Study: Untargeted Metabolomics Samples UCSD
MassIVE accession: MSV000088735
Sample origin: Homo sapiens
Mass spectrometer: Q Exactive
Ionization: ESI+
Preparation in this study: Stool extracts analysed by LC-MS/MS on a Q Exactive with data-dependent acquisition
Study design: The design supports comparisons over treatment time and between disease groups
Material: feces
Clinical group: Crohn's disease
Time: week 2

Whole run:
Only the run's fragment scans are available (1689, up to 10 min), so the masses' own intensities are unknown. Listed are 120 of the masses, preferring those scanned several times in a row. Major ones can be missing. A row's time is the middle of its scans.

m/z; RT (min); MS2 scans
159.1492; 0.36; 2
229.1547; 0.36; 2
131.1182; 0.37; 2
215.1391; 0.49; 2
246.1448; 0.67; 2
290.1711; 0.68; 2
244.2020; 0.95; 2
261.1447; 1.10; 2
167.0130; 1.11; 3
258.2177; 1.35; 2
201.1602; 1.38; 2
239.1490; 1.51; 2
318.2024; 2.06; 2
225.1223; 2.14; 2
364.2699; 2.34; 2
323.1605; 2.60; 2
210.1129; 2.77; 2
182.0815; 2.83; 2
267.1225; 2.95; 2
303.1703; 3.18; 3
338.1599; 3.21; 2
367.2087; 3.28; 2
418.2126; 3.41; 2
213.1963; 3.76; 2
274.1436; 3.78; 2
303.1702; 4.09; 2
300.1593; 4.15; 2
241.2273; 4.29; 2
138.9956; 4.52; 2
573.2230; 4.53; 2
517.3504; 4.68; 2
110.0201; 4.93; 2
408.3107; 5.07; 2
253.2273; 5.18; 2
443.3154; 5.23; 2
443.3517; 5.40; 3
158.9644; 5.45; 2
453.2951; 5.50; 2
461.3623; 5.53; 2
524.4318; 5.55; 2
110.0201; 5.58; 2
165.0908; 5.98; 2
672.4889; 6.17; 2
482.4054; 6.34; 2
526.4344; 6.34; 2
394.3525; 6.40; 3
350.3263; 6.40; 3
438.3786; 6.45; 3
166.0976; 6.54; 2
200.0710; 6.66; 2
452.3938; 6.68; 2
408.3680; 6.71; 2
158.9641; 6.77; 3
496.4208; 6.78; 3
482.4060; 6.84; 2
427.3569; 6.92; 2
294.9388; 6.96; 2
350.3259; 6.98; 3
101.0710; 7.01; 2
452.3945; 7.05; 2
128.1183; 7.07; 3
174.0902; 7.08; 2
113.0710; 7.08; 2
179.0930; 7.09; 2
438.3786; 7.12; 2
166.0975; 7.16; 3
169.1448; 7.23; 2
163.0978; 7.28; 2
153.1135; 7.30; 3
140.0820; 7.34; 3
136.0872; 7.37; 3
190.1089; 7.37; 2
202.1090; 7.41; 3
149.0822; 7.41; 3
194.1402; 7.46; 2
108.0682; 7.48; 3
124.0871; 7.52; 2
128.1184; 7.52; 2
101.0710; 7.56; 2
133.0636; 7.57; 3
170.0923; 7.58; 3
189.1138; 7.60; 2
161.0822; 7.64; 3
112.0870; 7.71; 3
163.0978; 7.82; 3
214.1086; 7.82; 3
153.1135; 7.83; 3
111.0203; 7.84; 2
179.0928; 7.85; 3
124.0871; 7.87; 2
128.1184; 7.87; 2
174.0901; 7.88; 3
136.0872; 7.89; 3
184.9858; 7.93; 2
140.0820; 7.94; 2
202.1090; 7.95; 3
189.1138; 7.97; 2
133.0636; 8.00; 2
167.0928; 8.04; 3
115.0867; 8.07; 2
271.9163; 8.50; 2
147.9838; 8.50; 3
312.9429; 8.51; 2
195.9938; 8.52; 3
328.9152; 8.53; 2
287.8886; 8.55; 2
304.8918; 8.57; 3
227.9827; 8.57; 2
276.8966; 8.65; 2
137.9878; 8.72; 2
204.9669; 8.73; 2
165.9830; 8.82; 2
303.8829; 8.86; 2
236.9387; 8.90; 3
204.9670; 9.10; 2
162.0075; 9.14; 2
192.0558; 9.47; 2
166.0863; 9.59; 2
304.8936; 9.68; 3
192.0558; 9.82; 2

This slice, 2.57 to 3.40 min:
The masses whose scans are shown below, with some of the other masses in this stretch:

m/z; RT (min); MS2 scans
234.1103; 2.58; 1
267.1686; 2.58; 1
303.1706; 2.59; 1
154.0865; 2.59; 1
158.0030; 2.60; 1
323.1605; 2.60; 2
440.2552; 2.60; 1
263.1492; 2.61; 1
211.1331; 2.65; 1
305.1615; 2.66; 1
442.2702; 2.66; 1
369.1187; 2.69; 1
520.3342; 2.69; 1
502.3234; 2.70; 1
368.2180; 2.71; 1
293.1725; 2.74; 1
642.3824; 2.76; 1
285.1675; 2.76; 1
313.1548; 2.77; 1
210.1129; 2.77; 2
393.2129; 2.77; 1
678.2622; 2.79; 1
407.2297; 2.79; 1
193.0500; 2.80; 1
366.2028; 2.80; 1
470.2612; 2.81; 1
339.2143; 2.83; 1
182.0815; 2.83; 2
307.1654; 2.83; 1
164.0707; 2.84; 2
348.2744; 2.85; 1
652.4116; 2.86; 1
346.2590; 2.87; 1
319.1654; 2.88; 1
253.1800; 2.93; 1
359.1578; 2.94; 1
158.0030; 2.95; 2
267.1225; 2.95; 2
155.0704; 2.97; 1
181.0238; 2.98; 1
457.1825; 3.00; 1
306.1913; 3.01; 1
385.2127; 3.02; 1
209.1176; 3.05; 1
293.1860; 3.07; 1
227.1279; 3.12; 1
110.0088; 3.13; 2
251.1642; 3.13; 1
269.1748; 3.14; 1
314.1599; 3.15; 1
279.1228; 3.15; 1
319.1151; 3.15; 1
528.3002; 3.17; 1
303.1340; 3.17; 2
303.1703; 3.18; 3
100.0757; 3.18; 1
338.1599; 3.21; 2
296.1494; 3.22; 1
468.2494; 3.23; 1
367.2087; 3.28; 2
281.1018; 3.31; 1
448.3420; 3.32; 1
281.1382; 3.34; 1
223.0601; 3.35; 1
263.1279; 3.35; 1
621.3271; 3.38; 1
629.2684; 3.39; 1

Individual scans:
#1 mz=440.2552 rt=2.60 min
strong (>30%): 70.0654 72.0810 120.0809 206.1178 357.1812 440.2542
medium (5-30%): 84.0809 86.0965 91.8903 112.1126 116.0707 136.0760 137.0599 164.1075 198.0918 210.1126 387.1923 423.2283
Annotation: Ion C25H34N3O4+, likely [M+H]+ of C25H33N3O4; structure open. A better scan would help confirm this.
Peak assignments:
70.0654 C4H8N+
72.0810 C4H10N+
84.0809 C5H10N+
86.0965 C5H12N+
112.1126 C7H14N+
116.0707 C5H10NO2+
120.0809 C8H10N+
136.0760 C8H10NO+
137.0599 C8H9O2+
164.1075 C10H14NO+
198.0918 C13H12NO+
206.1178 C12H16NO2+
210.1126 C11H16NO3+
357.1812 C20H25N2O4+ (C5H9N lost)
423.2283 C25H31N2O4+ (NH3 lost)
440.2542 C25H34N3O4+ (precursor)
Possible structures for C25H33N3O4 [M+H]+ (probability):
O=C(C=Cc1ccc(O)cc1)NCCCCNCCCNC(=O)CCc1ccc(O)cc1 (in silico): 0.13
other: 0.87

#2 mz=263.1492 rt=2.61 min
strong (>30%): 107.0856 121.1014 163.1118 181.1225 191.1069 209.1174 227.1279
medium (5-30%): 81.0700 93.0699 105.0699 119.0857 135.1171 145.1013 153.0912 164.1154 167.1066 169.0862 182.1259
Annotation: Ion C12H23O6+, likely [M+H]+ of C12H22O6; structure open.
Peak assignments:
81.0700 C6H9+ (C6H14O6 lost)
93.0699 C7H9+
105.0699 C8H9+
107.0856 C8H11+
119.0857 C9H11+
121.1014 C9H13+
135.1171 C10H15+
145.1013 C11H13+
153.0912 C9H13O2+
163.1118 C11H15O+
167.1066 C10H15O2+
169.0862 C9H13O3+
181.1225 C11H17O2+
191.1069 C12H15O2+
209.1174 C12H17O3+ (3 H2O lost)
227.1279 C12H19O4+ (2 H2O lost)

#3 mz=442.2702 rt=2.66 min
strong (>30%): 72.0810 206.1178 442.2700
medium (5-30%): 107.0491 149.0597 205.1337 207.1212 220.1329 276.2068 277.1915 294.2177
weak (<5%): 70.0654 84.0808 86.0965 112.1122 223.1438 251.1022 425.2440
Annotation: Ion C25H36N3O4+, likely [M+H]+ of C25H35N3O4; structure open. Likely class: Phenols.
Peak assignments:
72.0810 C4H10N+
107.0491 C7H7O+
112.1122 C7H14N+
149.0597 C9H9O2+
205.1337 C12H17N2O+
206.1178 C12H16NO2+
220.1329 C13H18NO2+
276.2068 C16H26N3O+ (C9H10O3 lost)
277.1915 C16H25N2O2+ (C9H11NO2 lost)
294.2177 C16H28N3O2+ (C9H8O2 lost)
425.2440 C25H33N2O4+ (NH3 lost)
442.2700 C25H36N3O4+ (precursor)
Possible structures for C25H35N3O4 [M+H]+ (probability):
NCCCCN(CCCNC(=O)CCc1ccc(O)cc1)C(=O)CCc1ccc(O)cc1 (in silico): 0.17
O=C(CCc1ccc(O)cc1)NCCCCNCCCNC(=O)CCc1ccc(O)cc1 (in silico): 0.03
other: 0.80

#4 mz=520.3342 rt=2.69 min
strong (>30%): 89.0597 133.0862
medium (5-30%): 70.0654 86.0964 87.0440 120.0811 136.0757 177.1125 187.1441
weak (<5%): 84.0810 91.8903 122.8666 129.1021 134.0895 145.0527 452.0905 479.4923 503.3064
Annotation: Composition C22H50NO12+; not identified further. Likely class: Organooxygen compounds.
Peak assignments:
87.0440 C4H7O2+
89.0597 C4H9O2+
133.0862 C6H13O3+
177.1125 C8H17O4+
503.3064 C22H47O12+ (NH3 lost)

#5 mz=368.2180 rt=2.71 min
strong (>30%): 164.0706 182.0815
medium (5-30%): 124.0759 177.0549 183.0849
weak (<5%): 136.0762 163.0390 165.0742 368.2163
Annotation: Ion formula probably C18H30N3O5+. This ion alone may not settle the call.
Peak assignments:
124.0759 C7H10NO+
164.0706 C9H10NO2+
177.0549 C10H9O3+ (C8H21N3O2 lost)
182.0815 C9H12NO3+ (C9H18N2O2 lost)
368.2163 C18H30N3O5+ (precursor)

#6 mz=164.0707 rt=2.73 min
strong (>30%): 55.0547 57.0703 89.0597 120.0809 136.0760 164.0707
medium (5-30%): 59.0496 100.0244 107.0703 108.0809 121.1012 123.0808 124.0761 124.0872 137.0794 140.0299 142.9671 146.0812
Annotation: Composition C9H10NO2+; not identified further.
Peak assignments:
55.0547 C4H7+ (C5H3NO2 lost)
59.0496 C3H7O+ (C6H3NO lost)
108.0809 C7H10N+ (C2O2 lost)
120.0809 C8H10N+ (CO2 lost)
136.0760 C8H10NO+ (CO lost)
164.0707 C9H10NO2+ (precursor)

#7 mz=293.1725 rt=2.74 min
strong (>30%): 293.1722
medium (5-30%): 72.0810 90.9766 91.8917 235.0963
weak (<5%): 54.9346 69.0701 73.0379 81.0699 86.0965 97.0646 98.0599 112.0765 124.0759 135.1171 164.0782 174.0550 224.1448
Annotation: Low-mass fragments fit 135.1171 C10H15+, 98.0599 C5H8NO+, 97.0646 C6H9O+, 86.0965 C5H12N+, 81.0699 C6H9+, 72.0810 C4H10N+, 69.0701 C5H9+. Commonly read as 86.0965 (leucine or isoleucine immonium), though other structures fit.

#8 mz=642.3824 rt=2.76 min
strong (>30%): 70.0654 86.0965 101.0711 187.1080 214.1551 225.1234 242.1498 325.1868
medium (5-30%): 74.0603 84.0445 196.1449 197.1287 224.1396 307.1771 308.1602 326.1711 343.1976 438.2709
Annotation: Ion C29H52N7O9+, likely [M+H]+ of C29H51N7O9; structure open. Likely class: Carboxylic acids and derivatives.
Peak assignments:
70.0654 C4H8N+
74.0603 C3H8NO+
84.0445 C4H6NO+
86.0965 C5H12N+
101.0711 C4H9N2O+
187.1080 C8H15N2O3+
196.1449 C10H18N3O+
197.1287 C10H17N2O2+
214.1551 C10H20N3O2+
224.1396 C11H18N3O2+
225.1234 C11H17N2O3+
242.1498 C11H20N3O3+
307.1771 C15H23N4O3+
308.1602 C15H22N3O4+
326.1711 C15H24N3O5+

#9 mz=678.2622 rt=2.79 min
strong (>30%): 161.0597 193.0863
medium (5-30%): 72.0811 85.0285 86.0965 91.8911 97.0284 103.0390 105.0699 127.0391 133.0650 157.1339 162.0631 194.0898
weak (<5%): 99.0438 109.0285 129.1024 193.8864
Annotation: Low-mass fragments fit 157.1339 C8H17N2O+, 127.0391 C6H7O3+, 105.0699 C8H9+, 103.0390 C4H7O3+, 97.0284 C5H5O2+, 86.0965 C5H12N+, 85.0285 C4H5O2+, 72.0811 C4H10N+.

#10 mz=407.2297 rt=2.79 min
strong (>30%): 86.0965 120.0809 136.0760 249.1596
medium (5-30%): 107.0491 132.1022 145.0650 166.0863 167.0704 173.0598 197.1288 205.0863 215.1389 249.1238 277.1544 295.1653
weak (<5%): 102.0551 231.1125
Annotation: Ion C20H31N4O5+, likely [M+H]+ of C20H30N4O5; structure open.
Peak assignments:
86.0965 C5H12N+
102.0551 C4H8NO2+
107.0491 C7H7O+
120.0809 C8H10N+
132.1022 C6H14NO2+
136.0760 C8H10NO+
145.0650 C10H9O+
166.0863 C9H12NO2+
167.0704 C9H11O3+
173.0598 C11H9O2+
197.1288 C10H17N2O2+
205.0863 C12H13O3+
215.1389 C10H19N2O3+ (C10H12N2O2 lost)
231.1125 C13H15N2O2+ (C7H16N2O3 lost)
249.1238 C13H17N2O3+ (C7H14N2O2 lost)
249.1596 C14H21N2O2+ (C6H10N2O3 lost)
277.1544 C15H21N2O3+ (C5H10N2O2 lost)
295.1653 C15H23N2O4+ (C5H8N2O lost)

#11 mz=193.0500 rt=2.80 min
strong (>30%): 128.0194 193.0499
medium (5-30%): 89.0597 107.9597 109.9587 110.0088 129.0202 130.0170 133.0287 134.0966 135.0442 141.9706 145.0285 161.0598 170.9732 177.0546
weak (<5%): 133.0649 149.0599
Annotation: Neutral losses: CO2 to 149.0599, C2H4O2 to 133.0287.

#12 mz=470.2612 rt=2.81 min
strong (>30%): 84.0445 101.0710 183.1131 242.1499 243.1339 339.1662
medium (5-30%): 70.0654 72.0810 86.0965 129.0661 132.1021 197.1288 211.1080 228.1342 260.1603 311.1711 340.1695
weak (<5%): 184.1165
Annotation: Ion C21H36N5O7+, likely [M+H]+ of C21H35N5O7; structure open. Likely class: Polypeptides.
Peak assignments:
70.0654 C4H8N+
72.0810 C4H10N+
84.0445 C4H6NO+
86.0965 C5H12N+
101.0710 C4H9N2O+
129.0661 C5H9N2O2+
132.1021 C6H14NO2+
183.1131 C9H15N2O2+
197.1288 C10H17N2O2+
211.1080 C10H15N2O3+
228.1342 C10H18N3O3+
242.1499 C11H20N3O3+
243.1339 C11H19N2O4+
260.1603 C11H22N3O4+
311.1711 C14H23N4O4+ (C7H13NO3 lost)
339.1662 C15H23N4O5+ (C6H13NO2 lost)

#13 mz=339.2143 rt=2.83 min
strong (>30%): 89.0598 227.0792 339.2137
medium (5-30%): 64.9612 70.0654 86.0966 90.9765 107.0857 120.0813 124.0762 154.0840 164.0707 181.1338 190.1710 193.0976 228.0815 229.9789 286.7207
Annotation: Low-mass fragments fit 124.0762 C7H10NO+, 120.0813 C8H10N+, 107.0857 C8H11+, 89.0598 C4H9O2+, 86.0966 C5H12N+, 70.0654 C4H8N+. Commonly read as 120.0813 (phenylalanine immonium), 89.0598 (polyethylene glycol unit), 86.0966 (leucine or isoleucine immonium), though other structures fit.

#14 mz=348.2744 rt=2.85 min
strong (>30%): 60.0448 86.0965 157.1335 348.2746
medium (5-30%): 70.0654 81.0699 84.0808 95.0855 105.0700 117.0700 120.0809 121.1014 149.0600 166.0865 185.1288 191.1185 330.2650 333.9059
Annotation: Ion formula probably C18H38NO5+.
Peak assignments:
60.0448 C2H6NO+
70.0654 C4H8N+
81.0699 C6H9+
84.0808 C5H10N+
86.0965 C5H12N+
95.0855 C7H11+
105.0700 C8H9+
117.0700 C9H9+
120.0809 C8H10N+
121.1014 C9H13+
149.0600 C9H9O2+
166.0865 C9H12NO2+
330.2650 C18H36NO4+ (H2O lost)
348.2746 C18H38NO5+ (precursor)

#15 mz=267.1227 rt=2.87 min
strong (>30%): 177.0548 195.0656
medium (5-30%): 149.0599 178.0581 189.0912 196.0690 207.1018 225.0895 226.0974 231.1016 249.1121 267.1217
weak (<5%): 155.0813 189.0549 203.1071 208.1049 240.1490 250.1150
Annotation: Composition C14H19O5+; not identified further.
Peak assignments:
149.0599 C9H9O2+ (C5H10O3 lost)
177.0548 C10H9O3+ (C4H10O2 lost)
189.0549 C11H9O3+
189.0912 C12H13O2+ (C2H6O3 lost)
195.0656 C10H11O4+ (C4H8O lost)
203.1071 C13H15O2+ (CH2O2 + H2O lost)
207.1018 C12H15O3+ (C2H4O2 lost)
231.1016 C14H15O3+ (2 H2O lost)
249.1121 C14H17O4+ (H2O lost)
267.1217 C14H19O5+ (precursor)

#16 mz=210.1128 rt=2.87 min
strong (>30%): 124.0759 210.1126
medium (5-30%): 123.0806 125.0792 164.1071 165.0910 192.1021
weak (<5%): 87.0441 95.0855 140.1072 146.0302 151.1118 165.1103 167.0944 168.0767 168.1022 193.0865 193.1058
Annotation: Ion C11H16NO3+, likely [M+H]+ of C11H15NO3; structure open.
Peak assignments:
95.0855 C7H11+ (C4H5NO3 lost)
123.0806 C8H11O+ (C3H5NO2 lost)
124.0759 C7H10NO+ (C4H6O2 lost)
151.1118 C10H15O+ (CHNO2 lost)
164.1071 C10H14NO+ (CH2O2 lost)
165.0910 C10H13O2+ (CH3NO lost)
168.1022 C9H14NO2+ (C2H2O lost)
192.1021 C11H14NO2+ (H2O lost)
210.1126 C11H16NO3+ (precursor)

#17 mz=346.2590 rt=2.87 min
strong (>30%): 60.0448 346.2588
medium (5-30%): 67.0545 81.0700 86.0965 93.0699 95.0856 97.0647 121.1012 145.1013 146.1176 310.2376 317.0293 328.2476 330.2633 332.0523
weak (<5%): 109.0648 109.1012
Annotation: Ion C18H36NO5+, likely [M+H]+ of C18H35NO5; structure open.
Peak assignments:
60.0448 C2H6NO+
67.0545 C5H7+
81.0700 C6H9+
86.0965 C5H12N+
93.0699 C7H9+
95.0856 C7H11+
97.0647 C6H9O+
109.0648 C7H9O+
109.1012 C8H13+
121.1012 C9H13+
145.1013 C11H13+
146.1176 C7H16NO2+
310.2376 C18H32NO3+ (2 H2O lost)
328.2476 C18H34NO4+ (H2O lost)
346.2588 C18H36NO5+ (precursor)

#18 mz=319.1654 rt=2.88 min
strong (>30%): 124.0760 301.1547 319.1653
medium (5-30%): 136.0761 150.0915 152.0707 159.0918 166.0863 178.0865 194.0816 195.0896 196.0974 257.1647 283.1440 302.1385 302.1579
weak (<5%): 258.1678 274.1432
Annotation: Composition C17H23N2O4+; not identified further.
Peak assignments:
124.0760 C7H10NO+ (C10H13NO3 lost)
136.0761 C8H10NO+ (C9H13NO3 lost)
150.0915 C9H12NO+ (C8H11NO3 lost)
152.0707 C8H10NO2+ (C9H13NO2 lost)
159.0918 C10H11N2+ (C7H12O4 lost)
166.0863 C9H12NO2+ (C8H11NO2 lost)
178.0865 C10H12NO2+ (C7H11NO2 lost)
194.0816 C10H12NO3+ (C7H11NO lost)
195.0896 C10H13NO3+•
196.0974 C10H14NO3+ (C7H9NO lost)
257.1647 C16H21N2O+ (CH2O3 lost)
274.1432 C16H20NO3+ (CH3NO lost)
283.1440 C17H19N2O2+ (2 H2O lost)
301.1547 C17H21N2O3+ (H2O lost)
302.1385 C17H20NO4+ (NH3 lost)
319.1653 C17H23N2O4+ (precursor)

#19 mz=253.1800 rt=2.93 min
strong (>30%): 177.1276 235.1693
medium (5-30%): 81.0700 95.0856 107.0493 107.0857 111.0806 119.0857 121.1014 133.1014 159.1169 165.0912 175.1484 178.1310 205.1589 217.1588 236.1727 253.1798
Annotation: Ion C15H25O3+, likely [M+H]+ of C15H24O3; structure open.
Peak assignments:
81.0700 C6H9+ (C9H16O3 lost)
95.0856 C7H11+ (C8H14O3 lost)
107.0493 C7H7O+ (C8H18O2 lost)
107.0857 C8H11+ (C7H14O3 lost)
111.0806 C7H11O+ (C8H14O2 lost)
119.0857 C9H11+ (C6H14O3 lost)
121.1014 C9H13+ (C6H12O3 lost)
133.1014 C10H13+ (C5H12O3 lost)
159.1169 C12H15+
165.0912 C10H13O2+ (C5H12O lost)
175.1484 C13H19+ (C2H6O3 lost)
177.1276 C12H17O+ (C3H8O2 lost)
205.1589 C14H21O+ (CH4O2 lost)
217.1588 C15H21O+ (2 H2O lost)
235.1693 C15H23O2+ (H2O lost)
253.1798 C15H25O3+ (precursor)

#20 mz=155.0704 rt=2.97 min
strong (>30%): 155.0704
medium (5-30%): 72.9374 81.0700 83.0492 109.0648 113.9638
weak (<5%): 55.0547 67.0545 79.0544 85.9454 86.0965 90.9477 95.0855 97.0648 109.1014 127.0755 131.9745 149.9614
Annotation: Composition C8H11O3+; not identified further.
Peak assignments:
55.0547 C4H7+ (C4H4O3 lost)
67.0545 C5H7+ (C3H4O3 lost)
79.0544 C6H7+ (C2H4O3 lost)
81.0700 C6H9+ (C2H2O3 lost)
83.0492 C5H7O+ (C3H4O2 lost)
97.0648 C6H9O+ (C2H2O2 lost)
109.0648 C7H9O+ (CH2O2 lost)
127.0755 C7H11O2+ (CO lost)
155.0704 C8H11O3+ (precursor)
Possible structures for C8H10O3 [M+H]+ (probability):
hexahydrophthalic anhydride, O=C1OC(=O)C2CCCCC12: 0.30
other: 0.70

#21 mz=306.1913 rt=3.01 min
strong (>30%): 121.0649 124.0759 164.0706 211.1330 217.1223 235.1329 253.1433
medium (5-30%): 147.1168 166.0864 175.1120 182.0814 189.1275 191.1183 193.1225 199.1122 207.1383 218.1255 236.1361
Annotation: Composition C14H28NO6+; not identified further.
Peak assignments:
121.0649 C8H9O+
147.1168 C11H15+
164.0706 C9H10NO2+
166.0864 C9H12NO2+
175.1120 C12H15O+
189.1275 C13H17O+
193.1225 C12H17O2+
207.1383 C13H19O2+
211.1330 C12H19O3+
217.1223 C14H17O2+
235.1329 C14H19O3+
253.1433 C14H21O4+ (2 H2O + NH3 lost)

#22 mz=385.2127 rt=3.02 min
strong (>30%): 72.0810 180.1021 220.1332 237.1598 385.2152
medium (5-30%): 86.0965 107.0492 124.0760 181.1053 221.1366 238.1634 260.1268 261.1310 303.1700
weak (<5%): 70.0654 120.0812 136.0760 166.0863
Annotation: Composition C22H29N2O4+; not identified further.
Peak assignments:
70.0654 C4H8N+
72.0810 C4H10N+
86.0965 C5H12N+
107.0492 C7H7O+
120.0812 C8H10N+
124.0760 C7H10NO+
136.0760 C8H10NO+
166.0863 C9H12NO2+
180.1021 C10H14NO2+
220.1332 C13H18NO2+ (C9H11NO2 lost)
237.1598 C13H21N2O2+ (C9H8O2 lost)
303.1700 C17H23N2O3+ (C5H6O lost)
385.2152 C22H29N2O4+ (precursor)

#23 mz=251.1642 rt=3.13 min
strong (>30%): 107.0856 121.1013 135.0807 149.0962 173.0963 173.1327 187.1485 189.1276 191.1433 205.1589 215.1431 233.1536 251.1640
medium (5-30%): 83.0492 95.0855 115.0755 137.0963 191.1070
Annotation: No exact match. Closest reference: 5-hydroxyculmorin, CC1(C)C(O)CCC2(C)C3C(O)CC2(C)C(O)C31 ([M+H-H2O]+ 237.1849), shifted by +13.9793 (+O -H2). That gives C15H23O3+. The scaffold is a hypothesis.
Peak assignments:
83.0492 C5H7O+ (C10H16O2 lost)
95.0855 C7H11+ (C8H12O3 lost)
107.0856 C8H11+ (C7H12O3 lost)
121.1013 C9H13+ (C6H10O3 lost)
135.0807 C9H11O+ (C6H12O2 lost)
137.0963 C9H13O+ (C6H10O2 lost)
149.0962 C10H13O+ (C5H10O2 lost)
173.0963 C12H13O+
173.1327 C13H17+ (C2H6O3 lost)
189.1276 C13H17O+ (C2H6O2 lost)
191.1433 C13H19O+ (C2H4O2 lost)
205.1589 C14H21O+ (CH2O2 lost)
215.1431 C15H19O+ (2 H2O lost)
233.1536 C15H21O2+ (H2O lost)
251.1640 C15H23O3+ (precursor)

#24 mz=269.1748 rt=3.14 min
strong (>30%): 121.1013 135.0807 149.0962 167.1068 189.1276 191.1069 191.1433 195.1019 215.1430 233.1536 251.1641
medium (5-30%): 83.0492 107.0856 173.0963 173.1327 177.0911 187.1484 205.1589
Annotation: Composition C15H25O4+; not identified further.
Peak assignments:
83.0492 C5H7O+ (C10H18O3 lost)
107.0856 C8H11+ (C7H14O4 lost)
121.1013 C9H13+ (C6H12O4 lost)
135.0807 C9H11O+ (C6H14O3 lost)
149.0962 C10H13O+ (C5H12O3 lost)
167.1068 C10H15O2+ (C5H10O2 lost)
173.0963 C12H13O+
173.1327 C13H17+
187.1484 C14H19+
189.1276 C13H17O+
191.1069 C12H15O2+
191.1433 C13H19O+ (C2H6O3 lost)
195.1019 C11H15O3+ (C4H10O lost)
205.1589 C14H21O+ (CH2O2 + H2O lost)
215.1430 C15H19O+ (3 H2O lost)
233.1536 C15H21O2+ (2 H2O lost)
251.1641 C15H23O3+ (H2O lost)

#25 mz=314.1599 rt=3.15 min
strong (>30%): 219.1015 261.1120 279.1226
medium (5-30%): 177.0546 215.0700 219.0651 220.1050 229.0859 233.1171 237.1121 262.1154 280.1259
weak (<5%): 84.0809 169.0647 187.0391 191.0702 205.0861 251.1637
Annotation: Ion C15H24NO6+, likely [M+NH4]+ of C15H20O6; structure open.
Peak assignments:
215.0700 C13H11O3+
219.0651 C12H11O4+
219.1015 C13H15O3+
229.0859 C14H13O3+
233.1171 C14H17O3+
237.1121 C13H17O4+ (C2H7NO2 lost)
261.1120 C15H17O4+ (2 H2O + NH3 lost)
279.1226 C15H19O5+ (H2O + NH3 lost)

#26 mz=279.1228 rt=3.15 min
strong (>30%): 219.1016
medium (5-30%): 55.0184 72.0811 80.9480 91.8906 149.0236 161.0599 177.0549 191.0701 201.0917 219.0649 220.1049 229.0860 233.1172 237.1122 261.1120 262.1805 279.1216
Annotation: Comes out with scan 25, and together they fit one molecule, C15H20O6, as [M+NH4]+ there and [M+H-H2O]+ here. That would make the ion C15H19O5+.
Peak assignments:
55.0184 C3H3O+
149.0236 C8H5O3+ (C7H14O2 lost)
161.0599 C10H9O2+ (C5H10O3 lost)
177.0549 C10H9O3+ (C5H10O2 lost)
191.0701 C11H11O3+ (C4H8O2 lost)
201.0917 C13H13O2+ (C2H6O3 lost)
219.0649 C12H11O4+ (C3H8O lost)
219.1016 C13H15O3+ (C2H4O2 lost)
229.0860 C14H13O3+
233.1172 C14H17O3+ (CH2O2 lost)
237.1122 C13H17O4+ (C2H2O lost)
261.1120 C15H17O4+ (H2O lost)
279.1216 C15H19O5+ (precursor)

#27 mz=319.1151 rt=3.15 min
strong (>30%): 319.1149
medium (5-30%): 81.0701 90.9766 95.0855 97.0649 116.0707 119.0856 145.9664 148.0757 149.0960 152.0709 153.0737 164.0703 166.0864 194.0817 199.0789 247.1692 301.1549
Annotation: Elutes with scan 25, and together they fit one molecule, C15H20O6, as [M+NH4]+ there and [M+Na]+ here. So this ion is probably C15H20NaO6+.

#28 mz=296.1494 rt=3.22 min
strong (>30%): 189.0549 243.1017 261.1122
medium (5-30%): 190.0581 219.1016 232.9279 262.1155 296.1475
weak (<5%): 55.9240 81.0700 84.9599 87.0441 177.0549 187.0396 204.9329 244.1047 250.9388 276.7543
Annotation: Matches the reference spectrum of Meranzin. Formula C15H18O5, ion [M+NH4]+, structure COc1ccc2ccc(=O)oc2c1CC(O)C(C)(C)O.
Peak assignments:
177.0549 C10H9O3+ (piece *c1c(OC)ccc2ccc(=O)oc12)
243.1017 C15H15O3+ (2 H2O + NH3 lost)
261.1122 C15H17O4+ (H2O + NH3 lost)
296.1475 C15H22NO5+ (precursor)

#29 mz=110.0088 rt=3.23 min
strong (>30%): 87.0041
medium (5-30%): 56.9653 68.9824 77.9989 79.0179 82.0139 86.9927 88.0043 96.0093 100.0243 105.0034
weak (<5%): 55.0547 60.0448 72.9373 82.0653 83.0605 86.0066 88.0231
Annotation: Likely magnesium adduct ion: MgC3H4NO2+.

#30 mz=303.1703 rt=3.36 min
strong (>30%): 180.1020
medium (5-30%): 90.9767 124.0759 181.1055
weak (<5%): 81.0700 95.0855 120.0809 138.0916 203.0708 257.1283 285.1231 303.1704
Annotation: Ion formula probably C17H23N2O3+.
Peak assignments:
124.0759 C7H10NO+ (C10H13NO2 lost)
180.1020 C10H14NO2+ (C7H9NO lost)
257.1283 C15H17N2O2+ (C2H6O lost)
303.1704 C17H23N2O3+ (precursor)

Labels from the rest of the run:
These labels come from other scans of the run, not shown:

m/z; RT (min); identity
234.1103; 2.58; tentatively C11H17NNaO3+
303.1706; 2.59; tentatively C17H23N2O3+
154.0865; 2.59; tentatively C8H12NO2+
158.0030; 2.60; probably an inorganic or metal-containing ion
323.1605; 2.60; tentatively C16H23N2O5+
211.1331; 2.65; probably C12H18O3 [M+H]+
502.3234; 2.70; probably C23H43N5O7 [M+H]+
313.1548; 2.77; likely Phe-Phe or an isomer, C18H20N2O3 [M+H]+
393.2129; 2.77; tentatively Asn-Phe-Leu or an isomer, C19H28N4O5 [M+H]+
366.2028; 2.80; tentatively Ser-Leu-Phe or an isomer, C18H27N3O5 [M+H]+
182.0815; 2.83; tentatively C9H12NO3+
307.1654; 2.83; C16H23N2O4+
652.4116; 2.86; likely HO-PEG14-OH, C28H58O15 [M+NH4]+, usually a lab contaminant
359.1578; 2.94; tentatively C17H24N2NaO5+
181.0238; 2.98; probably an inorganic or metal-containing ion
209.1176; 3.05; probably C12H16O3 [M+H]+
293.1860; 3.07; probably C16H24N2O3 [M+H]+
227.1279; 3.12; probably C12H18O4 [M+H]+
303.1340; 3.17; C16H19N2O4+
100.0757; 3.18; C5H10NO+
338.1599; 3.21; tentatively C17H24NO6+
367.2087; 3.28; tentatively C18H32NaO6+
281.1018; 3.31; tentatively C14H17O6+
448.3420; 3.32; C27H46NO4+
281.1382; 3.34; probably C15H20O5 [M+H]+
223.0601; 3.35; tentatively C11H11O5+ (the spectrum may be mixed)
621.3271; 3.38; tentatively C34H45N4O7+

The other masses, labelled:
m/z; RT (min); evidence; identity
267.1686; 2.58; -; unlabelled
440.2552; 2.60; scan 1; probably C25H33N3O4 [M+H]+
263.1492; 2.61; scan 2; probably C12H22O6 [M+H]+
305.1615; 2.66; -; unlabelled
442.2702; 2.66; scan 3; probably C25H35N3O4 [M+H]+
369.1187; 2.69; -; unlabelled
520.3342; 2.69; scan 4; C22H50NO12+
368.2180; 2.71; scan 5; tentatively C18H30N3O5+
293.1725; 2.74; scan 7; unlabelled
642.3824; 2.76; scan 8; probably C29H51N7O9 [M+H]+
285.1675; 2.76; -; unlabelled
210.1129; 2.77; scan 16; probably C11H15NO3 [M+H]+
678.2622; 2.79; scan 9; unlabelled
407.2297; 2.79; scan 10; probably C20H30N4O5 [M+H]+
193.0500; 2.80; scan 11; unlabelled
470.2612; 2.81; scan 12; probably C21H35N5O7 [M+H]+
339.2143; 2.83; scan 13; unlabelled
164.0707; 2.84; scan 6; C9H10NO2+
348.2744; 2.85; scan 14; tentatively C18H38NO5+
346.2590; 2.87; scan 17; probably C18H35NO5 [M+H]+
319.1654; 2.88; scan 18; C17H23N2O4+
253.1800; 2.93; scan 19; probably C15H24O3 [M+H]+
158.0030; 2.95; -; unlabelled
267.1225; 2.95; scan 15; C14H19O5+
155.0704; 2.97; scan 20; C8H11O3+
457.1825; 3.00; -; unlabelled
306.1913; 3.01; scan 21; C14H28NO6+
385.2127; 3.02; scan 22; C22H29N2O4+
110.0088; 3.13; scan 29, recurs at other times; probably a magnesium adduct ion (perhaps background, or a peak's tail)
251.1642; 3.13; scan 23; C15H23O3+
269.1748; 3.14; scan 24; C15H25O4+
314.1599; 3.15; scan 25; probably C15H20O6 [M+NH4]+
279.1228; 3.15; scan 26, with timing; probably [M+H]+ of the molecule that gives 296.1494 (putatively Meranzin)
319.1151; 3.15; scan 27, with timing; probably [M+Na]+ of the molecule that gives 314.1599 (C15H20O6)
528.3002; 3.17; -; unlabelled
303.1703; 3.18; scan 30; tentatively C17H23N2O3+
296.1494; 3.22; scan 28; putatively Meranzin, C15H18O5 [M+NH4]+
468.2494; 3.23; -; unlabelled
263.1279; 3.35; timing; probably [M+H-H2O]+ of the molecule that gives 281.1382 (C15H20O5)
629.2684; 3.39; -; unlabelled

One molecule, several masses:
- At 3.15 min, 2 masses probably come from one molecule, C15H20O6: 314.1599 [M+NH4]+ and 319.1151 [M+Na]+.
- At 3.22 min, 2 masses probably come from one molecule, putatively Meranzin (C15H18O5): 296.1494 [M+NH4]+ and 279.1228 [M+H]+.
- At 3.34 min, 2 masses probably come from one molecule, C15H20O5: 281.1382 [M+H]+ and 263.1279 [M+H-H2O]+.